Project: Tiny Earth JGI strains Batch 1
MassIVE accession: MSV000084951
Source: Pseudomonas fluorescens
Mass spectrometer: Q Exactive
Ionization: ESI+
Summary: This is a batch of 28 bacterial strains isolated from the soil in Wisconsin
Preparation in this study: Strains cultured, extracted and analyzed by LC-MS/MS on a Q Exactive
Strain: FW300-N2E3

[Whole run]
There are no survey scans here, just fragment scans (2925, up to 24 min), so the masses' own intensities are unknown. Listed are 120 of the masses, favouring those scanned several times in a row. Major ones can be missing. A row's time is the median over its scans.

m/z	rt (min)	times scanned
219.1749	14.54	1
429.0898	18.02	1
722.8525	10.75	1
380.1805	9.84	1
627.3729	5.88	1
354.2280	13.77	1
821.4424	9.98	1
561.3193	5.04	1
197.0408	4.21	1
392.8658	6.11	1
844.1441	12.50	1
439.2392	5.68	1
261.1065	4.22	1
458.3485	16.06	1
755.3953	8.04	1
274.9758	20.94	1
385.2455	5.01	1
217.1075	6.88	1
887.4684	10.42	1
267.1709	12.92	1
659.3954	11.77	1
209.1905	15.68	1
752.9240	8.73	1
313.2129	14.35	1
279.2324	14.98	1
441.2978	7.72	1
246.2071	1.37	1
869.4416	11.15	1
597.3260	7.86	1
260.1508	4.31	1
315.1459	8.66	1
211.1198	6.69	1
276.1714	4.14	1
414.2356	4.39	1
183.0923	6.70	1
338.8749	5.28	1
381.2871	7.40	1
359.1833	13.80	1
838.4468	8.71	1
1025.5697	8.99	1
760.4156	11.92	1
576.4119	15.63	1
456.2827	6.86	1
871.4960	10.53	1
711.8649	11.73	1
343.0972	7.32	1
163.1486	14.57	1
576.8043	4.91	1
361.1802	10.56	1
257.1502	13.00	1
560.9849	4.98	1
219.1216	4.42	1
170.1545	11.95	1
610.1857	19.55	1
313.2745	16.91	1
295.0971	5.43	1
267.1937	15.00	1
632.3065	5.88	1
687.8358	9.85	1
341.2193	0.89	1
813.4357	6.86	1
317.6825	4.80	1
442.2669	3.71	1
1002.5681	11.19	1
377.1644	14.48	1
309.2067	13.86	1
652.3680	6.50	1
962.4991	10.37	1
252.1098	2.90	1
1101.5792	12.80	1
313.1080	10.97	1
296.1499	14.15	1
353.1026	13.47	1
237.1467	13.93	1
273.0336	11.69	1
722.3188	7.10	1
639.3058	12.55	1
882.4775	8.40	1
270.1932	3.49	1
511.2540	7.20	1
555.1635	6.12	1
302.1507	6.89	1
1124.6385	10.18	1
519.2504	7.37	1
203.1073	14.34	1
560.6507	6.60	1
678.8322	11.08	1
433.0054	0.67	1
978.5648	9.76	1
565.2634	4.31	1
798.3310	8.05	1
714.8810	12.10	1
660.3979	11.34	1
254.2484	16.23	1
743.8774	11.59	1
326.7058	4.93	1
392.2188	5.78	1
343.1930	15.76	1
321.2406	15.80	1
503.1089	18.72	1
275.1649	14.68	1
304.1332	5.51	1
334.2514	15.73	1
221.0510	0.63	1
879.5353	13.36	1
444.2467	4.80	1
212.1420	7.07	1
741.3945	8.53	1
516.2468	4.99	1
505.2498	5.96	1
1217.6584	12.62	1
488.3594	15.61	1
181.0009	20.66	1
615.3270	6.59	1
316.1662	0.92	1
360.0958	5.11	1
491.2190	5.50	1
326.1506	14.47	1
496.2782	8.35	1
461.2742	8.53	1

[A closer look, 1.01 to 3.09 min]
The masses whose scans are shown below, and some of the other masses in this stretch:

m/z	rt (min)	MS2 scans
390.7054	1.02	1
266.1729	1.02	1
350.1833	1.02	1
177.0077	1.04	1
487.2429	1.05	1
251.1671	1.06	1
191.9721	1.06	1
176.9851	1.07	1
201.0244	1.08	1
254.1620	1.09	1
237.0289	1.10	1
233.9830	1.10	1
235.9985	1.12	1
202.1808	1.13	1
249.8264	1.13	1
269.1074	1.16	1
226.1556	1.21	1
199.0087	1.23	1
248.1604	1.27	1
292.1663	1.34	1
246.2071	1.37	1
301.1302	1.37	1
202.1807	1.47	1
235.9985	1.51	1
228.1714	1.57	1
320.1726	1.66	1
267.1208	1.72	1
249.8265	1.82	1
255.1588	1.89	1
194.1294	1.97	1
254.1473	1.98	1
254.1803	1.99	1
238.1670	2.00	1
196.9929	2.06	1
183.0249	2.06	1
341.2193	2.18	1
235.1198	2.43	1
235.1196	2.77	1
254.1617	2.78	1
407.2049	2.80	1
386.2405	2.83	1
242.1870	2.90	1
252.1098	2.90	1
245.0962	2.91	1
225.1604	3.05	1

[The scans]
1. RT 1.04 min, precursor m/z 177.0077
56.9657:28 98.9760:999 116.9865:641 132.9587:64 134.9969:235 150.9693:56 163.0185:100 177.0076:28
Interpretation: Reads as calcium adduct ion (CaC4H9O5+).

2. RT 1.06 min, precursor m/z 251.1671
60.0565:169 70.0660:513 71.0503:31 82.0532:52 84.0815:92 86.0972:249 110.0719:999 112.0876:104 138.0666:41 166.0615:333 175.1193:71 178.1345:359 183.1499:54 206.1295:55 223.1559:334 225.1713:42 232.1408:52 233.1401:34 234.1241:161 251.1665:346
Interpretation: No formula scored well. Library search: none.

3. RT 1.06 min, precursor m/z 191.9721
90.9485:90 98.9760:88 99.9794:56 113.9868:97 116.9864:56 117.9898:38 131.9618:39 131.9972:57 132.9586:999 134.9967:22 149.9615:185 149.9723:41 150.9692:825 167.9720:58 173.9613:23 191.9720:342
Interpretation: Reads as inorganic or metal-containing ion.

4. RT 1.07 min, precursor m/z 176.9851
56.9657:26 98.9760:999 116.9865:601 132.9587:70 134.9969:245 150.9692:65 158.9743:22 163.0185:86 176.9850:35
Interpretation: Reads as inorganic or metal-containing ion.

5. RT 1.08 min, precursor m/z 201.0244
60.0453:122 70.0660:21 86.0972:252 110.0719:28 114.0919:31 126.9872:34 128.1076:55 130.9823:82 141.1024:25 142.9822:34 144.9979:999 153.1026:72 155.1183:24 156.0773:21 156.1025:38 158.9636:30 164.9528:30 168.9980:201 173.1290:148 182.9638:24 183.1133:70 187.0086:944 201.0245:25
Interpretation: Precursor loses CH4O to 168.9980. No formula scored well. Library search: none.

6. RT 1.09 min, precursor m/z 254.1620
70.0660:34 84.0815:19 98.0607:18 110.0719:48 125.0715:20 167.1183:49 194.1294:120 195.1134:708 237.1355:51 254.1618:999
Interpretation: Tentatively Verpacamide A, NC(N)=NCCCC1NC(=O)C2CCCN2C1=O or a related isomer (C11H19N5O2, [M+H]+). Class: Carboxylic acids and derivatives.
Assigned peaks: 254.1618: C11H20N5O2+ precursor; 237.1355: C11H17N4O2+ loss of NH3; 195.1134: C10H15N2O2+ loss of CH5N3; 194.1294: C10H16N3O+ loss of CH4N2O; 167.1183: C9H15N2O+ loss of C2H5N3O; 110.0719: C5H8N3+; 70.0660: C4H8N+

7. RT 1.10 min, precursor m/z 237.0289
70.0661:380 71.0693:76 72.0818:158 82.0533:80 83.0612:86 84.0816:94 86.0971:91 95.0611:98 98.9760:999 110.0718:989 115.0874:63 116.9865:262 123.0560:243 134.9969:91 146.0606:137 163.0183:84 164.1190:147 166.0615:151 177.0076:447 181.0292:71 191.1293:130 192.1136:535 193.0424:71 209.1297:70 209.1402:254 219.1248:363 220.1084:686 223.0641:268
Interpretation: Reads as calcium adduct ion (CaC7H12NO4Na+). This scan alone may not settle the call.

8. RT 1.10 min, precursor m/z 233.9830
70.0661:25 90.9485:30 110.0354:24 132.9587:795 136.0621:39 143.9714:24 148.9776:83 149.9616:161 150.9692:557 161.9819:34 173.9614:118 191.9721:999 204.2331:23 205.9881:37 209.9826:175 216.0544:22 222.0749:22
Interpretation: Reads as inorganic or metal-containing ion.

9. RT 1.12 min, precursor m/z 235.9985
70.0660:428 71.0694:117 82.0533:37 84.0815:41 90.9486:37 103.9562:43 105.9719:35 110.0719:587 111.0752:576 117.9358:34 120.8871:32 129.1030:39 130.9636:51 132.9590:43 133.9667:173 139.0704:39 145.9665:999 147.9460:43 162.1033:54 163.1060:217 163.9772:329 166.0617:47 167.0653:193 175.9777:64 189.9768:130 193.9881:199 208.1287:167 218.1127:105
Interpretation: Reads as inorganic or metal-containing ion. This scan alone may not settle the call.

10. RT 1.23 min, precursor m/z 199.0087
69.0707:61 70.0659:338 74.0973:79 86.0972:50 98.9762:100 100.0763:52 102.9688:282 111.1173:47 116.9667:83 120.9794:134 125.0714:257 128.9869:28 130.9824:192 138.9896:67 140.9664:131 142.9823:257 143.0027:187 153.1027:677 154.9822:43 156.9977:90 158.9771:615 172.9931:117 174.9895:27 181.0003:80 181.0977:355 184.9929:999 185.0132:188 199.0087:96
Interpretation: No formula scored well. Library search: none.

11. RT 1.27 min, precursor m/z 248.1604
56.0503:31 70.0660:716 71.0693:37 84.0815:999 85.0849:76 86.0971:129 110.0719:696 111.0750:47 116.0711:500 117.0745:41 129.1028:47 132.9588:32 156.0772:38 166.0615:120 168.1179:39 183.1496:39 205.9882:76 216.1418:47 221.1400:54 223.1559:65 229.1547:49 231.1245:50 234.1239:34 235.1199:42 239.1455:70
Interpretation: Fragments with one fitting formula: 116.0711 C5H10NO2+, 86.0971 C5H12N+, 84.0815 C5H10N+. Often a marker: 84.0815 (lysine or pipecolate immonium); isomers are possible. No formula scored well. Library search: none.

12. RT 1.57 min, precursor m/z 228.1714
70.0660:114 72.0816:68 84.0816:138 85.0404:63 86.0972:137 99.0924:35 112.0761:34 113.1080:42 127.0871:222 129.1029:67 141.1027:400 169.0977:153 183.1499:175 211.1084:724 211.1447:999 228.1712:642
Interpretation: Composition C11H22N3O2+; not identified further.
Assigned peaks: 228.1712: C11H22N3O2+ precursor; 211.1447: C11H19N2O2+ loss of NH3; 183.1499: C10H19N2O+ loss of CH3NO; 169.0977: C8H13N2O2+ loss of C3H9N; 141.1027: C7H13N2O+ loss of C4H9NO; 129.1029: C6H13N2O+ loss of C5H9NO; 127.0871: C6H11N2O+; 113.1080: C6H13N2+; 86.0972: C5H12N+; 85.0404: C3H5N2O+; 84.0816: C5H10N+; 72.0816: C4H10N+; 70.0660: C4H8N+

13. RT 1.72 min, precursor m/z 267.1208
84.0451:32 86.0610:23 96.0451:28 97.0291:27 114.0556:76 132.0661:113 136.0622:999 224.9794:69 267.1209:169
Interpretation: Ion C10H15N6O3+, likely [M+H]+ of C10H14N6O3; structure open.
Assigned peaks: 267.1209: C10H15N6O3+ precursor; 136.0622: C5H6N5+; 132.0661: C5H10NO3+; 114.0556: C5H8NO2+
Possible structures for C10H14N6O3 [M+H]+ (probability): 2'-Amino-2'-deoxyadenosine, Nc1ncnc2c1ncn2C1OC(CO)C(O)C1N, p=0.46; 2-(aminomethyl)-5-(6-aminopurin-9-yl)oxolane-3,4-diol, NCC1OC(n2cnc3c(N)ncnc32)C(O)C1O, p=0.05; other, p=0.49

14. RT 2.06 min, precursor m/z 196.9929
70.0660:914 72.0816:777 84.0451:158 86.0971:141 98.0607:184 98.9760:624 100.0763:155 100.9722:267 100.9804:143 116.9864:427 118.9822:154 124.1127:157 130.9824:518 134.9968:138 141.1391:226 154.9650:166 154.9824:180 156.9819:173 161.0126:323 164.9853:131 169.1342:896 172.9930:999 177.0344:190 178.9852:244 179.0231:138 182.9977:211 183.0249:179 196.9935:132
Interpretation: Precursor loses C2H2O to 154.9824. No formula scored well. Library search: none.

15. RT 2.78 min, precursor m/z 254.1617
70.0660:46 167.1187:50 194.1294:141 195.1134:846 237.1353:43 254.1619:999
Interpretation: Composition C11H20N5O2+; not identified further.
Assigned peaks: 254.1619: C11H20N5O2+ precursor; 237.1353: C11H17N4O2+ loss of NH3; 195.1134: C10H15N2O2+ loss of CH5N3; 194.1294: C10H16N3O+ loss of CH4N2O; 167.1187: C9H15N2O+ loss of C2H5N3O; 70.0660: C4H8N+

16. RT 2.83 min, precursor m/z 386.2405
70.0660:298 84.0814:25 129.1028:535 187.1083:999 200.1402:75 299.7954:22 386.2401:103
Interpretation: Ion C17H32N5O5+, likely [M+H]+ of C17H31N5O5; structure open.
Assigned peaks: 386.2401: C17H32N5O5+ precursor; 200.1402: C9H18N3O2+; 187.1083: C8H15N2O3+; 129.1028: C6H13N2O+; 70.0660: C4H8N+
Possible structures for C17H31N5O5 [M+H]+ (probability): CC(NC(=O)C1CCCN1C(=O)C(C)NC(=O)C(N)CCCCN)C(=O)O (in silico), p=0.14; CC(N)C(=O)NC(CCCCN)C(=O)N1CCCC1C(=O)NC(C)C(=O)O (in silico), p=0.03; other, p=0.83

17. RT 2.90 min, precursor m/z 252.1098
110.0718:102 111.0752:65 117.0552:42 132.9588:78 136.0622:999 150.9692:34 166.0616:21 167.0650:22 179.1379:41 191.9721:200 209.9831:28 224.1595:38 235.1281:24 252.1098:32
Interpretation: Ion C10H14N5O3+, likely [M+H]+ of C10H13N5O3; structure open.
Assigned peaks: 252.1098: C10H14N5O3+ precursor; 136.0622: C5H6N5+; 117.0552: C5H9O3+; 110.0718: C5H8N3+
Possible structures for C10H13N5O3 [M+H]+ (probability): cordycepin, Nc1ncnc2c1ncn2C1OC(CO)CC1O, p=0.25; Deoxyadenosine, Nc1ncnc2c1ncn2C1CC(O)C(CO)O1, p=0.07; Oxetanocin A, Nc1ncnc2c1ncn2C1OC(CO)C1CO, p=0.06; 5'-deoxyadenosine, CC1OC(n2cnc3c(N)ncnc32)C(O)C1O, p=0.05; other, p=0.57

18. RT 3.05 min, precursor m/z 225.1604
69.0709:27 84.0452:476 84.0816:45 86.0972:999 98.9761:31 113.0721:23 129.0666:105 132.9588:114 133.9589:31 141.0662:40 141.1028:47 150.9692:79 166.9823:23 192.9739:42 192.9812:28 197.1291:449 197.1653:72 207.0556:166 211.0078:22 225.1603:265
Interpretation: Composition C12H21N2O2+; not identified further.
Assigned peaks: 225.1603: C12H21N2O2+ precursor; 197.1653: C11H21N2O+ loss of CO; 197.1291: C10H17N2O2+ loss of C2H4; 141.1028: C7H13N2O+ loss of C5H8O; 129.0666: C5H9N2O2+ loss of C7H12; 86.0972: C5H12N+; 84.0816: C5H10N+; 84.0452: C4H6NO+

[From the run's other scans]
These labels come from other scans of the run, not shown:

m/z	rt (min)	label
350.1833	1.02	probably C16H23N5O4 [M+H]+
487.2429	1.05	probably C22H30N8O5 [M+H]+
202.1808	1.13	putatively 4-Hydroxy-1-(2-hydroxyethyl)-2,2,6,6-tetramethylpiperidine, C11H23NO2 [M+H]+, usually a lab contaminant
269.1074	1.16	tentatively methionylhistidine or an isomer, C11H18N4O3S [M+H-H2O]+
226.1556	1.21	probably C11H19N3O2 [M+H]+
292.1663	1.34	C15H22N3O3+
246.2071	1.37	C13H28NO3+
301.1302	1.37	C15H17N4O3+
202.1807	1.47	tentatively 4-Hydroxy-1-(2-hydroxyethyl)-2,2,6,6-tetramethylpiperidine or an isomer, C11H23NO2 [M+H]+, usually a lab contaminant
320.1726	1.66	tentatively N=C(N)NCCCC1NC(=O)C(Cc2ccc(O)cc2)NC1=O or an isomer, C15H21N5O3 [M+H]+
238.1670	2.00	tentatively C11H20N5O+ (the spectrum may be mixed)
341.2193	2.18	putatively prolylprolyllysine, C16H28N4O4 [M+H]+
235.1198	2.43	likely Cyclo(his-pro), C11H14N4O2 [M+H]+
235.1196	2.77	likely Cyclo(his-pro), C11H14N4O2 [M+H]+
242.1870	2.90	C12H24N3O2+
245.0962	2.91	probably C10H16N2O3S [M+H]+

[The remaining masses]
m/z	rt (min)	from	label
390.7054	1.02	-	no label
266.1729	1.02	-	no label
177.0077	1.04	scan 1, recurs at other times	probably a calcium adduct ion (perhaps background, or a peak's tail)
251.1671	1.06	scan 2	no label
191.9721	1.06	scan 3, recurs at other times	probably an inorganic or metal-containing ion (perhaps background, or a peak's tail)
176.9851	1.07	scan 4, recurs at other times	probably an inorganic or metal-containing ion (perhaps background, or a peak's tail)
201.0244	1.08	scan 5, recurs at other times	no label (perhaps background, or a peak's tail)
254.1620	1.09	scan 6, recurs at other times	tentatively Verpacamide A or an isomer, C11H19N5O2 [M+H]+ (perhaps background, or a peak's tail)
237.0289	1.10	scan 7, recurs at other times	probably a calcium adduct ion (perhaps background, or a peak's tail)
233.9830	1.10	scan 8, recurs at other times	probably an inorganic or metal-containing ion (perhaps background, or a peak's tail)
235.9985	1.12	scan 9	probably an inorganic or metal-containing ion
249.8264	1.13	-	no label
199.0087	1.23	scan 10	no label
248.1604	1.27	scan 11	no label
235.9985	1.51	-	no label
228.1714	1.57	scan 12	C11H22N3O2+
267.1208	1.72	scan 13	probably C10H14N6O3 [M+H]+
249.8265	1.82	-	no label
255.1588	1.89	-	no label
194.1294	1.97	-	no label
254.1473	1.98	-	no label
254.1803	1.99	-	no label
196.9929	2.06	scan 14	no label
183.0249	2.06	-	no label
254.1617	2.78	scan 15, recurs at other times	C11H20N5O2+ (perhaps background, or a peak's tail)
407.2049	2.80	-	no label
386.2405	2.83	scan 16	probably C17H31N5O5 [M+H]+
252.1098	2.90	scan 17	probably C10H13N5O3 [M+H]+
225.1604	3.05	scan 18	C12H21N2O2+